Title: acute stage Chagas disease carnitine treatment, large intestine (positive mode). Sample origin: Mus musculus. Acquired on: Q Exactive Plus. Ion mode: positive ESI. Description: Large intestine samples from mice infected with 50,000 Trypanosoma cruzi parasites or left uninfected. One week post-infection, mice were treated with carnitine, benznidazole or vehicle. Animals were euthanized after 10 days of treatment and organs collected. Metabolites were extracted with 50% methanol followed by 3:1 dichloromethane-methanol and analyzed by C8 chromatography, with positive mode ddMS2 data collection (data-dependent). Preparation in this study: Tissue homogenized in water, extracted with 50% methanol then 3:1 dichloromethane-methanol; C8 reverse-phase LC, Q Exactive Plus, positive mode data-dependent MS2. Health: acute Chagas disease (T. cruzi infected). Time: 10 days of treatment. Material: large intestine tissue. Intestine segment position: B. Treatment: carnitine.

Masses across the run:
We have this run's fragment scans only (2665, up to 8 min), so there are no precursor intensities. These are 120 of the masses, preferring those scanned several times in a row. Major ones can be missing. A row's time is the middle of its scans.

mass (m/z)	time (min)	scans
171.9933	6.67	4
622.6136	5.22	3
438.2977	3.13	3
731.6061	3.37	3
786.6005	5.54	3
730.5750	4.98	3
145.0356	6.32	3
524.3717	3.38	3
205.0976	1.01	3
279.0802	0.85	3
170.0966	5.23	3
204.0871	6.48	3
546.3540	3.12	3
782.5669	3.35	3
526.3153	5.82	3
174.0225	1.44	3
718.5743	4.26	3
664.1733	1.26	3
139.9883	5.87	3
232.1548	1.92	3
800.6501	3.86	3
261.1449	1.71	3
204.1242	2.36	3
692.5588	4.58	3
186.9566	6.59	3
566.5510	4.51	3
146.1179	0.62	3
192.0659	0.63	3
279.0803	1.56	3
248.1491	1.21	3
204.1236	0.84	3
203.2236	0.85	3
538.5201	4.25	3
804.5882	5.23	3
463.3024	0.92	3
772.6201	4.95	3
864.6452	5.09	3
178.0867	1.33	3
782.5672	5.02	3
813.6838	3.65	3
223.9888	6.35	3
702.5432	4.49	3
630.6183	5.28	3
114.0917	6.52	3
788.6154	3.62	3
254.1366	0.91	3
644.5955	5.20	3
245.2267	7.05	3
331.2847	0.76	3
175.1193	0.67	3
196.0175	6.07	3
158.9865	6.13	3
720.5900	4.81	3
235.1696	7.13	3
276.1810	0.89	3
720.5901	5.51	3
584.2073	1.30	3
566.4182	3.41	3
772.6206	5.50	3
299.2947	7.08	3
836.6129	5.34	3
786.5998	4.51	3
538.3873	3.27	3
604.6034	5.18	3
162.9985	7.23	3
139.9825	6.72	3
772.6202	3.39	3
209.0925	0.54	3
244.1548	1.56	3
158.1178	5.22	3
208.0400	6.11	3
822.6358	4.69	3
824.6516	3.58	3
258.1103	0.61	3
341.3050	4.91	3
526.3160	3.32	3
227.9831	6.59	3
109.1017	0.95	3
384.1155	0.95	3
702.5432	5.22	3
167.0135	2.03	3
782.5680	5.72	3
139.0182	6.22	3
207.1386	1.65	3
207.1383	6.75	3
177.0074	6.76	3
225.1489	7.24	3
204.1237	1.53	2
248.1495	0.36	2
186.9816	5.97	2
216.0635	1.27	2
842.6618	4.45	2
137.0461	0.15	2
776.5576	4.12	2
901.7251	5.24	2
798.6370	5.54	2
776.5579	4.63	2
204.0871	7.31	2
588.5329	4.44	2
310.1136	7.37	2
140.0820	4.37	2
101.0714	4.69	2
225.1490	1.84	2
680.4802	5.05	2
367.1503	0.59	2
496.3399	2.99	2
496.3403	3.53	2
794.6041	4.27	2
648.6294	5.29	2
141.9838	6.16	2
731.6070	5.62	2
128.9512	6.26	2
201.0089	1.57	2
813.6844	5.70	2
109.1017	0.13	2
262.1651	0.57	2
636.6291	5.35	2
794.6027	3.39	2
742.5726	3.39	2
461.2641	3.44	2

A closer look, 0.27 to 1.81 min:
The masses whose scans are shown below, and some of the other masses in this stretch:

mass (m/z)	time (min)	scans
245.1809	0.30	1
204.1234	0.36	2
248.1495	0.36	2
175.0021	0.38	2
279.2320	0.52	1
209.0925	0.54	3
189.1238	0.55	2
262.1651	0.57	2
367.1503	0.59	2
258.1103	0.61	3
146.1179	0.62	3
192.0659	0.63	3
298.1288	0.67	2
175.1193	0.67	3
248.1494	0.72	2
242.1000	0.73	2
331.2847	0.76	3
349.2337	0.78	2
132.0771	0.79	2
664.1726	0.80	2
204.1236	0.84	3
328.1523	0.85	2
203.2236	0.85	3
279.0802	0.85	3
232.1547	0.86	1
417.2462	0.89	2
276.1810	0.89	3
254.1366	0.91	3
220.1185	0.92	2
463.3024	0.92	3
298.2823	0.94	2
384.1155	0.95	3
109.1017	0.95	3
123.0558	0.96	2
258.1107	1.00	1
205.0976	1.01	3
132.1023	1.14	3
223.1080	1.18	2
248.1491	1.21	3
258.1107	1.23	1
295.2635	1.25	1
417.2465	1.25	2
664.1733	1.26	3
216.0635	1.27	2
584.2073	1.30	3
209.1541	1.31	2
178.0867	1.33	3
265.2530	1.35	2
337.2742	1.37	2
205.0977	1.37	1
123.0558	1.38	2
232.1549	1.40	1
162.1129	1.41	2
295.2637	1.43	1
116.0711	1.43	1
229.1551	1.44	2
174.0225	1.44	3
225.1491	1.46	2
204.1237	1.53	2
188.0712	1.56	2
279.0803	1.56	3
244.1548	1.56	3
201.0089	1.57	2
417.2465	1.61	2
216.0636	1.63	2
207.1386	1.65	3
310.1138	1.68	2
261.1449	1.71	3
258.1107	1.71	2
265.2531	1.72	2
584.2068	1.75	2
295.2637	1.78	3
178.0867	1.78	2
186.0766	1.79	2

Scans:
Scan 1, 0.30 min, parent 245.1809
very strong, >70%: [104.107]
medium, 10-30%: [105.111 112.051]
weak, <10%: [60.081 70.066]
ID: Formula: undetermined. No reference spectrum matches.

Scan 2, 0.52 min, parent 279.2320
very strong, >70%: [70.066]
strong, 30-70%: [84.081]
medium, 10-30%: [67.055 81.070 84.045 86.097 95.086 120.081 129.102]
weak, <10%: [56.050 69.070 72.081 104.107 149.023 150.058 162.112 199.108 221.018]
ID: By mass alone: 95.086 C7H11+, 86.097 C5H12N+, 81.070 C6H9+, 72.081 C4H10N+, 70.066 C4H8N+, 69.070 C5H9+, 67.055 C5H7+, 56.050 C3H6N+. Formula: undetermined. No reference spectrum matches.

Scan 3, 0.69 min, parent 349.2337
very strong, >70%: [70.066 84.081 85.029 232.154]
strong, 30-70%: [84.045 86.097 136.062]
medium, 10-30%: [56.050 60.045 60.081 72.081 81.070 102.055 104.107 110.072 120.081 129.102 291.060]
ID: By mass alone: 120.081 C8H10N+, 104.107 C5H14NO+, 102.055 C4H8NO2+, 86.097 C5H12N+, 85.029 C4H5O2+, 84.081 C5H10N+, 84.045 C4H6NO+, 81.070 C6H9+, 72.081 C4H10N+, 70.066 C4H8N+, 60.081 C3H10N+, 60.045 C2H6NO+, 56.050 C3H6N+. Candidate ion formulas, none certain: C16H33N2O6+ 0.48. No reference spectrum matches.

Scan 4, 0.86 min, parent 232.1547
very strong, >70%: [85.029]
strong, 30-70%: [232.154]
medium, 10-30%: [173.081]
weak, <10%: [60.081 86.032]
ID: CAR 4:0, C11H21NO4, [M+H]+ (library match). The spectrum gives chain length, not branching or attachment site. (acylcarnitine).
Peak assignments:
  232.154: C11H22NO4+ precursor
  173.081: C8H13O4+ loss of C3H9N
  85.029: C4H5O2+
  60.081: C3H10N+

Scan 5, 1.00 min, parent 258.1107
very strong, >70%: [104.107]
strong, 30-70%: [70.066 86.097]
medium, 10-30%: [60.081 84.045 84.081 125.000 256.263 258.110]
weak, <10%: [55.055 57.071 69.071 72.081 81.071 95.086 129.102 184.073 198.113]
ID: Ion formula C8H21NO6P+; adduct and structure open.
Peak assignments:
  258.110: C8H21NO6P+ precursor
  184.073: C5H15NO4P+ loss of C3H6O2
  125.000: C2H6O4P+
  104.107: C5H14NO+
  95.086: C7H11+
  86.097: C5H12N+
  84.081: C5H10N+
  84.045: C4H6NO+
  81.071: C6H9+
  72.081: C4H10N+
  70.066: C4H8N+
  69.071: C5H9+
  60.081: C3H10N+
  57.071: C4H9+
  55.055: C4H7+

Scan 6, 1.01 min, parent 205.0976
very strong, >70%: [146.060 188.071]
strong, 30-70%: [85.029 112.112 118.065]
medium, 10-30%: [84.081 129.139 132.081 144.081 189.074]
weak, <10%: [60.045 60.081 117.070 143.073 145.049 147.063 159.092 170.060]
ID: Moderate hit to Tryptophan, NC(Cc1c[nH]c2ccccc12)C(=O)O; C11H12N2O2 as [M+H]+. The formula is firmer than the structure. The isomer O=C(O)CNCc1c[nH]c2ccccc12 fits about as well. (Organoheterocyclic compounds > Indoles and derivatives).
Peak assignments:
  188.071: C11H10NO2+ loss of NH3
  170.060: C11H8NO+ loss of H2O + NH3
  159.092: C10H11N2+ loss of CH2O2
  146.060: C9H8NO+ loss of C2H5NO
  144.081: C10H10N+ loss of CH3NO2
  132.081: C9H10N+ loss of C2H3NO2
  118.065: C8H8N+ loss of C3H5NO2
  117.070: C9H9+ loss of C2H4N2O2

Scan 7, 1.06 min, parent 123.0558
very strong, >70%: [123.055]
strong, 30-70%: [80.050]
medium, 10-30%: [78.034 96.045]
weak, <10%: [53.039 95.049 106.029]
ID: Neutral formula C6H6N2O ([M+H]+); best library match Nicotinamide, SMILES NC(=O)c1cccnc1. Belongs to Organoheterocyclic compounds / Pyridines and derivatives.
Peak assignments:
  123.055: C6H7N2O+ precursor
  106.029: C6H4NO+ loss of NH3
  96.045: C5H6NO+ loss of HCN
  80.050: C5H6N+ loss of HNCO
  78.034: C5H4N+ loss of CH3NO
  53.039: C4H5+ loss of C2H2N2O

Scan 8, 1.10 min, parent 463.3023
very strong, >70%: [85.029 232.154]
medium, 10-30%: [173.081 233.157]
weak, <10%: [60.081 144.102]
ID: This mass peaks at the same time as that of scan 4, and together they fit one molecule, C11H21NO4, as [M+H]+ there and [2M+H]+ here. So this ion is probably C22H43N2O8+.
Peak assignments:
  232.154: C11H22NO4+
  173.081: C8H13O4+
  144.102: C7H14NO2+
  85.029: C4H5O2+
  60.081: C3H10N+

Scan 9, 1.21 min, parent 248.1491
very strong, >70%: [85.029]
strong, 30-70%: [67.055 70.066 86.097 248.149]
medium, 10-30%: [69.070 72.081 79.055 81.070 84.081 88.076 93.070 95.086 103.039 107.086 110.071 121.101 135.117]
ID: [M+H]+ of CAR 4:0;O, C11H21NO5 (rule-based lipid annotation).
Peak assignments:
  248.149: C11H22NO5+ precursor
  135.117: C10H15+
  121.101: C9H13+
  107.086: C8H11+
  103.039: C4H7O3+
  95.086: C7H11+
  93.070: C7H9+
  88.076: C4H10NO+
  86.097: C5H12N+
  85.029: C4H5O2+
  84.081: C5H10N+
  81.070: C6H9+
  79.055: C6H7+
  72.081: C4H10N+
  70.066: C4H8N+
  69.070: C5H9+
  67.055: C5H7+

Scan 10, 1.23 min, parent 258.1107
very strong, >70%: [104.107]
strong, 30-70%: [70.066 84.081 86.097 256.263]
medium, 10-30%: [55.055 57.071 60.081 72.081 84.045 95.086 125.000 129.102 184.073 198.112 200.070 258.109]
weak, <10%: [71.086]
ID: Ion formula C8H21NO6P+; adduct and structure open.
Peak assignments:
  258.109: C8H21NO6P+ precursor
  184.073: C5H15NO4P+ loss of C3H6O2
  125.000: C2H6O4P+
  104.107: C5H14NO+
  95.086: C7H11+
  86.097: C5H12N+
  84.081: C5H10N+
  84.045: C4H6NO+
  72.081: C4H10N+
  71.086: C5H11+
  70.066: C4H8N+
  60.081: C3H10N+
  57.071: C4H9+
  55.055: C4H7+

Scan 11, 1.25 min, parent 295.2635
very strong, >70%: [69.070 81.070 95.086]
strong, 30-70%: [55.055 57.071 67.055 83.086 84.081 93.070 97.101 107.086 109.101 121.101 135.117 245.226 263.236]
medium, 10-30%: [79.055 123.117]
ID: FA 18:1;O methyl ester, C19H36O3, [M+H-H2O]+ (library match). Only the carbons, unsaturation and extra oxygens of the chain are known. Compound class: fatty acid ester.
Peak assignments:
  263.236: C18H31O+ loss of CH4O
  245.226: C18H29+
  135.117: C10H15+
  123.117: C9H15+
  121.101: C9H13+
  109.101: C8H13+
  107.086: C8H11+
  97.101: C7H13+
  95.086: C7H11+
  93.070: C7H9+
  83.086: C6H11+
  81.070: C6H9+
  79.055: C6H7+
  69.070: C5H9+
  67.055: C5H7+
  57.071: C4H9+
  55.055: C4H7+

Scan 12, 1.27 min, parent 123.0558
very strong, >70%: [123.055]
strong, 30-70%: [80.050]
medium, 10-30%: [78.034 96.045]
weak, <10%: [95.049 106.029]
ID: Nicotinamide, C6H6N2O, [M+H]+, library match (level 2). SMILES NC(=O)c1cccnc1 The spectrum does not separate it from Isonicotinamide (NC(=O)c1ccncc1). (Organoheterocyclic compounds / Pyridines and derivatives).
Peak assignments:
  123.055: C6H7N2O+ precursor
  106.029: C6H4NO+ loss of NH3
  96.045: C5H6NO+ loss of HCN
  80.050: C5H6N+ loss of HNCO
  78.034: C5H4N+ loss of CH3NO

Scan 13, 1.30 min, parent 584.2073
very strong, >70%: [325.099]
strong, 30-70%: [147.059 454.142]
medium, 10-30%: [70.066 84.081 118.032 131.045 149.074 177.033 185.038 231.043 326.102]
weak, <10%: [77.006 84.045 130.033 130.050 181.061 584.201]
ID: Ion C21H38N5O10S2+, likely [M+H]+ of C21H37N5O10S2; structure open.
Candidates for C21H37N5O10S2 [M+H]+, with the chance of each:
  CC(C)(CO)C(O)C(=O)NCCC(=O)NCCSSCC(NC(=O)CCC(N)C(=O)O)C(=O)NCC(=O)O (in silico): 0.23
  not listed: 0.77
Peak assignments:
  584.201: C21H38N5O10S2+ precursor
  185.038: C7H9N2O2S+
  181.061: C8H9N2O3+
  177.033: C5H9N2O3S+
  149.074: C5H13N2OS+
  147.059: C5H11N2OS+
  131.045: C4H7N2O3+
  130.050: C5H8NO3+
  130.033: C5H8NOS+
  118.032: C4H8NOS+
  84.081: C5H10N+
  84.045: C4H6NO+
  77.006: C2H5OS+
  70.066: C4H8N+

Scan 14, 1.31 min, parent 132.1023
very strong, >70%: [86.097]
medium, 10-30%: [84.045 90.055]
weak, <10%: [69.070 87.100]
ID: Ion formula C6H14NO2+; adduct and structure open. Class: Carboxylic acids and derivatives. May be an in-source fragment.
Peak assignments:
  90.055: C3H8NO2+ loss of C3H6
  86.097: C5H12N+ loss of CH2O2
  84.045: C4H6NO+
  69.070: C5H9+ loss of CH5NO2

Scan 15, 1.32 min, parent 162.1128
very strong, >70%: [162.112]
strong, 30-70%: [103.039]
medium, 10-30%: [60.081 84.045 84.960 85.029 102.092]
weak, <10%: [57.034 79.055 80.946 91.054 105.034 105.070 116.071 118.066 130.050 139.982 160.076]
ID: Ion formula C7H16NO3+; adduct and structure open.
Peak assignments:
  162.112: C7H16NO3+ precursor
  116.071: C5H10NO2+ loss of C2H6O
  103.039: C4H7O3+ loss of C3H9N
  102.092: C5H12NO+ loss of C2H4O2
  91.054: C7H7+
  85.029: C4H5O2+
  84.045: C4H6NO+
  79.055: C6H7+
  60.081: C3H10N+
  57.034: C3H5O+

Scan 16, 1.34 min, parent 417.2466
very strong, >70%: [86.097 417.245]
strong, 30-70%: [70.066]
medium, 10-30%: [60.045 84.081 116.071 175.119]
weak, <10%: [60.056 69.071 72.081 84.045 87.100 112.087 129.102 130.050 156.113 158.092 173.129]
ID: Ion C17H33N6O6+, likely [M+H]+ of C17H32N6O6; structure open. Class: Polypeptides.
Peak assignments:
  417.245: C17H33N6O6+ precursor
  175.119: C6H15N4O2+
  173.129: C8H17N2O2+
  158.092: C6H12N3O2+
  156.113: C7H14N3O+
  130.050: C5H8NO3+
  129.102: C6H13N2O+
  116.071: C5H10NO2+
  112.087: C5H10N3+
  86.097: C5H12N+
  84.081: C5H10N+
  84.045: C4H6NO+
  72.081: C4H10N+
  70.066: C4H8N+
  69.071: C5H9+
  60.045: C2H6NO+

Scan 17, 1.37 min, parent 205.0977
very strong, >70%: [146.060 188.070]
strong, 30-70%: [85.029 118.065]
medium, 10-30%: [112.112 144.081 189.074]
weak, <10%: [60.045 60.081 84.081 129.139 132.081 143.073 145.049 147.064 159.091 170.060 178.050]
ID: C11H12N2O2, [M+H]+: Tryptophan or an isomer (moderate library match). NC(Cc1c[nH]c2ccccc12)C(=O)O The spectrum does not separate it from O=C(O)CNCc1c[nH]c2ccccc12. (Organoheterocyclic compounds / Indoles and derivatives).
Peak assignments:
  188.070: C11H10NO2+ loss of NH3
  170.060: C11H8NO+ loss of H2O + NH3
  159.091: C10H11N2+ loss of CH2O2
  146.060: C9H8NO+ loss of C2H5NO
  144.081: C10H10N+ loss of CH3NO2
  132.081: C9H10N+ loss of C2H3NO2
  118.065: C8H8N+ loss of C3H5NO2

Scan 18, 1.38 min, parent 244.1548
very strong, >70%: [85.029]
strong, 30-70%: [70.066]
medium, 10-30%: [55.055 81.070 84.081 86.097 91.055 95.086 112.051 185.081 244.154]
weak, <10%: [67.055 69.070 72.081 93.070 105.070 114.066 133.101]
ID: Lipid: CAR 5:1 (C12H21NO4, [M+H]+).
Peak assignments:
  244.154: C12H22NO4+ precursor
  185.081: C9H13O4+ loss of C3H9N
  133.101: C10H13+
  105.070: C8H9+
  95.086: C7H11+
  93.070: C7H9+
  91.055: C7H7+
  86.097: C5H12N+
  85.029: C4H5O2+
  84.081: C5H10N+
  81.070: C6H9+
  72.081: C4H10N+
  70.066: C4H8N+
  69.070: C5H9+
  67.055: C5H7+
  55.055: C4H7+

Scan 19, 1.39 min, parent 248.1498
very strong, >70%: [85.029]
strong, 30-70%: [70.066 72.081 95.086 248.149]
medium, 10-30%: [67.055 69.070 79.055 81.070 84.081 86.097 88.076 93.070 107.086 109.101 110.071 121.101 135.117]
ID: Lipid: CAR 4:0;O (C11H21NO5, [M+H]+).
Peak assignments:
  248.149: C11H22NO5+ precursor
  135.117: C10H15+
  121.101: C9H13+
  109.101: C8H13+
  107.086: C8H11+
  95.086: C7H11+
  93.070: C7H9+
  88.076: C4H10NO+
  86.097: C5H12N+
  85.029: C4H5O2+
  84.081: C5H10N+
  81.070: C6H9+
  79.055: C6H7+
  72.081: C4H10N+
  70.066: C4H8N+
  69.070: C5H9+
  67.055: C5H7+

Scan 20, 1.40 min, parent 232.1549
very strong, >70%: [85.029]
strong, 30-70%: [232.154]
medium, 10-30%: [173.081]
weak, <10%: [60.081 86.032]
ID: [M+H]+ of CAR 4:0, C11H21NO4; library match, given at the level the spectrum supports. Branching and the place of the chain on the backbone are not determined. Compound class: acylcarnitine.
Peak assignments:
  232.154: C11H22NO4+ precursor
  173.081: C8H13O4+ loss of C3H9N
  85.029: C4H5O2+
  60.081: C3H10N+

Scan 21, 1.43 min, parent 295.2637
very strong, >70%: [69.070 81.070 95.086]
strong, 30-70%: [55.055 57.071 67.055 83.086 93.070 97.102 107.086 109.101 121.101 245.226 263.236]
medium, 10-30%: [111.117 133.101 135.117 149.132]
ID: [M+H-H2O]+ of FA 18:1;O methyl ester, C19H36O3; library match, given at the level the spectrum supports. Class: fatty acid ester.
Peak assignments:
  263.236: C18H31O+ loss of CH4O
  245.226: C18H29+
  149.132: C11H17+
  135.117: C10H15+
  133.101: C10H13+
  121.101: C9H13+
  111.117: C8H15+
  109.101: C8H13+
  107.086: C8H11+
  97.102: C7H13+
  95.086: C7H11+
  93.070: C7H9+
  83.086: C6H11+
  81.070: C6H9+
  69.070: C5H9+
  67.055: C5H7+
  57.071: C4H9+
  55.055: C4H7+

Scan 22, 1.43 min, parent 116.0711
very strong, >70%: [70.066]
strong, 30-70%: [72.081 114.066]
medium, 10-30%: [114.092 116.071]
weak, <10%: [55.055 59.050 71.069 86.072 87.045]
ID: Ion C5H10NO2+, likely [M+H]+ of C5H9NO2; structure open. Class: Carboxylic acids and derivatives.
Candidates for C5H9NO2 [M+H]+, with the chance of each:
  Proline, O=C(O)C1CCCN1: 0.34
  2-imino-3-methylbutanoic acid, CC(C)C(=N)C(=O)O: 0.04
  2-(prop-1-enylamino)acetic acid, CC=CNCC(=O)O: 0.03
  not listed: 0.59
Peak assignments:
  116.071: C5H10NO2+ precursor
  87.045: C4H7O2+ loss of CH3N
  72.081: C4H10N+ loss of CO2
  70.066: C4H8N+ loss of CH2O2
  59.050: C3H7O+ loss of C2H3NO
  55.055: C4H7+ loss of CH3NO2

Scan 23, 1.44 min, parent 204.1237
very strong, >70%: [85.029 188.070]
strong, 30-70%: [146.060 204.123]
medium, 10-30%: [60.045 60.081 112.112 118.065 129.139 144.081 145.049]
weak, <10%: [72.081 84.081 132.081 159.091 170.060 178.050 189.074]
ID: Ion formula C9H18NO4+; adduct and structure open.
Peak assignments:
  204.123: C9H18NO4+ precursor
  145.049: C6H9O4+ loss of C3H9N
  132.081: C9H10N+
  118.065: C8H8N+
  112.112: C7H14N+ loss of C2H4O4
  85.029: C4H5O2+
  84.081: C5H10N+
  72.081: C4H10N+
  60.081: C3H10N+
  60.045: C2H6NO+

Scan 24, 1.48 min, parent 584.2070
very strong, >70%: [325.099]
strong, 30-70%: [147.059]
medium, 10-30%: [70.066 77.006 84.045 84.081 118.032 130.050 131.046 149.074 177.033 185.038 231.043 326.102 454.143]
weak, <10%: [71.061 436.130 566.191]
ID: Ion C21H38N5O10S2+, likely [M+H]+ of C21H37N5O10S2; structure open.
Candidates for C21H37N5O10S2 [M+H]+, with the chance of each:
  CC(C)(CO)C(O)C(=O)NCCC(=O)NCCSSCC(NC(=O)CCC(N)C(=O)O)C(=O)NCC(=O)O (in silico): 0.23
  not listed: 0.77
Peak assignments:
  454.143: C15H28N5O7S2+
  231.043: C8H11N2O4S+
  149.074: C5H13N2OS+
  147.059: C5H11N2OS+
  131.046: C4H7N2O3+
  130.050: C5H8NO3+
  118.032: C4H8NOS+
  84.081: C5H10N+
  84.045: C4H6NO+
  77.006: C2H5OS+
  71.061: C3H7N2+
  70.066: C4H8N+

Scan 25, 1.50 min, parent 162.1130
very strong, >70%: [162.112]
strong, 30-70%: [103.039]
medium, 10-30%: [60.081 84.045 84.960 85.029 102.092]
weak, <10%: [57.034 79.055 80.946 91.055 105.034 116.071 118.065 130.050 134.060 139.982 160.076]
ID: Ion formula C7H16NO3+; adduct and structure open.
Peak assignments:
  162.112: C7H16NO3+ precursor
  116.071: C5H10NO2+ loss of C2H6O
  103.039: C4H7O3+ loss of C3H9N
  102.092: C5H12NO+ loss of C2H4O2
  91.055: C7H7+
  85.029: C4H5O2+
  84.045: C4H6NO+
  79.055: C6H7+
  60.081: C3H10N+
  57.034: C3H5O+

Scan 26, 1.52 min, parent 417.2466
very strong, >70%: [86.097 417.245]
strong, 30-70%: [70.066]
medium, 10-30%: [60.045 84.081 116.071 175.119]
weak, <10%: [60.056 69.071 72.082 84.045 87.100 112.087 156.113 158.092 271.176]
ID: Ion C17H33N6O6+, likely [M+H]+ of C17H32N6O6; structure open. Class: Polypeptides.
Peak assignments:
  417.245: C17H33N6O6+ precursor
  271.176: C12H23N4O3+
  175.119: C6H15N4O2+
  158.092: C6H12N3O2+
  156.113: C7H14N3O+
  116.071: C5H10NO2+
  112.087: C5H10N3+
  86.097: C5H12N+
  84.081: C5H10N+
  84.045: C4H6NO+
  72.082: C4H10N+
  70.066: C4H8N+
  69.071: C5H9+
  60.045: C2H6NO+

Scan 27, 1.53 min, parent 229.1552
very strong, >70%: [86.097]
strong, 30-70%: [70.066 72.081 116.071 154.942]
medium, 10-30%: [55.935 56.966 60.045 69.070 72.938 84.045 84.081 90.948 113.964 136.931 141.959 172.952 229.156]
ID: Ion formula C11H21N2O3+; adduct and structure open. Class: Carboxylic acids and derivatives.
Peak assignments:
  229.156: C11H21N2O3+ precursor
  116.071: C5H10NO2+
  86.097: C5H12N+
  84.081: C5H10N+
  84.045: C4H6NO+
  72.081: C4H10N+
  70.066: C4H8N+
  69.070: C5H9+
  60.045: C2H6NO+

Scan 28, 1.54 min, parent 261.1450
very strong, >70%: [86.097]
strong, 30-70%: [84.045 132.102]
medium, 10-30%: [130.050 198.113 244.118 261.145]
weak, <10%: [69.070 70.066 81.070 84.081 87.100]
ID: Level 2: gamma-Glutamylleucine | C11H20N2O5 | [M+H]+ | CC(C)CC(N=C(O)CCC(N)C(=O)O)C(=O)O Regioisomers cannot be ruled out by MS2. Belongs to Carboxylic acids and derivatives.
Peak assignments:
  261.145: C11H21N2O5+ precursor
  244.118: C11H18NO5+ loss of NH3
  198.113: C10H16NO3+ loss of CH5NO2
  132.102: C6H14NO2+
  130.050: C5H8NO3+
  86.097: C5H12N+
  84.045: C4H6NO+

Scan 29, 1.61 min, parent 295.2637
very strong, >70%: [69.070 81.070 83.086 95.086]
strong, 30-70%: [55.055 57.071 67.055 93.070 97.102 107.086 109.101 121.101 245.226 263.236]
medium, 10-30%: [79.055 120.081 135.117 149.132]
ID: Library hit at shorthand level: FA 18:1;O methyl ester | C19H36O3 | [M+H-H2O]+. Belongs to fatty acid ester.
Peak assignments:
  263.236: C18H31O+ loss of CH4O
  245.226: C18H29+
  149.132: C11H17+
  135.117: C10H15+
  121.101: C9H13+
  109.101: C8H13+
  107.086: C8H11+
  97.102: C7H13+
  95.086: C7H11+
  93.070: C7H9+
  83.086: C6H11+
  81.070: C6H9+
  79.055: C6H7+
  69.070: C5H9+
  67.055: C5H7+
  57.071: C4H9+
  55.055: C4H7+

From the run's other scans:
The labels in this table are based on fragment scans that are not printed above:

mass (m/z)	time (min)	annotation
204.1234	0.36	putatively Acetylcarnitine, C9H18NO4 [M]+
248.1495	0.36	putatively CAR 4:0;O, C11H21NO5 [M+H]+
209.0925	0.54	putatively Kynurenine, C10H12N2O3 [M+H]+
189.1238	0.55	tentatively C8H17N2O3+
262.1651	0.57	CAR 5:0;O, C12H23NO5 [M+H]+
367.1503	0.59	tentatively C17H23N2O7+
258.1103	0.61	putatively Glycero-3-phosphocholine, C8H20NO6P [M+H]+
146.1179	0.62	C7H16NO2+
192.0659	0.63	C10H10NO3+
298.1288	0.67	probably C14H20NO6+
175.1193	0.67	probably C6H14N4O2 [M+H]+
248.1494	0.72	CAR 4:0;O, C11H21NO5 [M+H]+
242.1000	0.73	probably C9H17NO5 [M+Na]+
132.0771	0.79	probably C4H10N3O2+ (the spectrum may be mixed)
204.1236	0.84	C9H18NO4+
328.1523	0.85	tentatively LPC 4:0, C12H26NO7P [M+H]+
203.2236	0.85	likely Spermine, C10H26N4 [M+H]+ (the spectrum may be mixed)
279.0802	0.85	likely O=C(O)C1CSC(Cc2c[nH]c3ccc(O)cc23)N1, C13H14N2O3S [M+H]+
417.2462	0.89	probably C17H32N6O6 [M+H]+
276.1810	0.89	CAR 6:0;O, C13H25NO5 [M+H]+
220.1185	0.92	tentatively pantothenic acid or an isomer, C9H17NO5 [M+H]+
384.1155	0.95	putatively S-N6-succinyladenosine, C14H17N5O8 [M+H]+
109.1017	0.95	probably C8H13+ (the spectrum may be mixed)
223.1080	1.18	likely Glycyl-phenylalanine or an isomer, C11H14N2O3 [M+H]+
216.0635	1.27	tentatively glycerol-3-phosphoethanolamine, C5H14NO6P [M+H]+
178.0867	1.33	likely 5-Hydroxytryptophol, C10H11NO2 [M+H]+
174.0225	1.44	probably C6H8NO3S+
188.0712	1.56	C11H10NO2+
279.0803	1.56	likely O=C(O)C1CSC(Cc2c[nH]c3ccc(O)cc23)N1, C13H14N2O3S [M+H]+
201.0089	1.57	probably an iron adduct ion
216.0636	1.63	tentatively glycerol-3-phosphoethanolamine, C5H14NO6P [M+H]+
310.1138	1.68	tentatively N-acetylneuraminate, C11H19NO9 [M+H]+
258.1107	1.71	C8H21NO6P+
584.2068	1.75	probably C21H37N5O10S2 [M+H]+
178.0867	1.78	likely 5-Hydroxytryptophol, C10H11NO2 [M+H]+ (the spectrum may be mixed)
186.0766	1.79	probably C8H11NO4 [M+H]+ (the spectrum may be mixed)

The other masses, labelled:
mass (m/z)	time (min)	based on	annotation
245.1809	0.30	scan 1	unassigned
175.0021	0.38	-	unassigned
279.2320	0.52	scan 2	unassigned
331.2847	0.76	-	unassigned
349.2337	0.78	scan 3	unassigned
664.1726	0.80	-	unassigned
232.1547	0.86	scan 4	putatively CAR 4:0, C11H21NO4 [M+H]+
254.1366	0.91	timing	probably [M+Na]+ of the molecule that gives 232.1547 (putatively CAR 4:0)
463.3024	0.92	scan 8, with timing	probably [2M+H]+ of the molecule that gives 232.1547 (putatively CAR 4:0)
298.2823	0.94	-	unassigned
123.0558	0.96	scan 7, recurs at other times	putatively Nicotinamide, C6H6N2O [M+H]+ (perhaps background, or a peak's tail)
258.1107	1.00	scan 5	C8H21NO6P+
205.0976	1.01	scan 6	tentatively Tryptophan or an isomer, C11H12N2O2 [M+H]+
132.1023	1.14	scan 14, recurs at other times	C6H14NO2+ (perhaps background, or a peak's tail)
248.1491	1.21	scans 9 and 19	CAR 4:0;O, C11H21NO5 [M+H]+
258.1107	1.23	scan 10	C8H21NO6P+
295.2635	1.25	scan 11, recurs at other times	putatively FA 18:1;O methyl ester, C19H36O3 [M+H-H2O]+ (perhaps background, or a peak's tail)
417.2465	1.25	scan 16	probably C17H32N6O6 [M+H]+
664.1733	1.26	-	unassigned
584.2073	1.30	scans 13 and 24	probably C21H37N5O10S2 [M+H]+
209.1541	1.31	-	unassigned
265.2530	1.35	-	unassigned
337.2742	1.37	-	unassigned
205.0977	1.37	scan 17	tentatively Tryptophan or an isomer, C11H12N2O2 [M+H]+
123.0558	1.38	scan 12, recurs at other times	putatively Nicotinamide or an isomer, C6H6N2O [M+H]+ (perhaps background, or a peak's tail)
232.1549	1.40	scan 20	putatively CAR 4:0, C11H21NO4 [M+H]+
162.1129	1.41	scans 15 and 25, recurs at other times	C7H16NO3+ (perhaps background, or a peak's tail)
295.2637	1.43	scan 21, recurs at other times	putatively FA 18:1;O methyl ester, C19H36O3 [M+H-H2O]+ (perhaps background, or a peak's tail)
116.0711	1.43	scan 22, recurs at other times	probably C5H9NO2 [M+H]+ (perhaps background, or a peak's tail)
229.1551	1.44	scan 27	C11H21N2O3+
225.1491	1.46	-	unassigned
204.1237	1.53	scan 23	C9H18NO4+
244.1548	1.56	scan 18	CAR 5:1, C12H21NO4 [M+H]+
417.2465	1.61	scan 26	probably C17H32N6O6 [M+H]+
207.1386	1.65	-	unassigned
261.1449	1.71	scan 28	putatively gamma-Glutamylleucine or an isomer, C11H20N2O5 [M+H]+
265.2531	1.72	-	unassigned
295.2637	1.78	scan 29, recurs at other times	putatively FA 18:1;O methyl ester, C19H36O3 [M+H-H2O]+ (perhaps background, or a peak's tail)

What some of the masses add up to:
- At 0.86 min, 3 masses probably come from one molecule, putatively CAR 4:0 (C11H21NO4): 232.1547 [M+H]+, 254.1366 [M+Na]+ and 463.3024 [2M+H]+.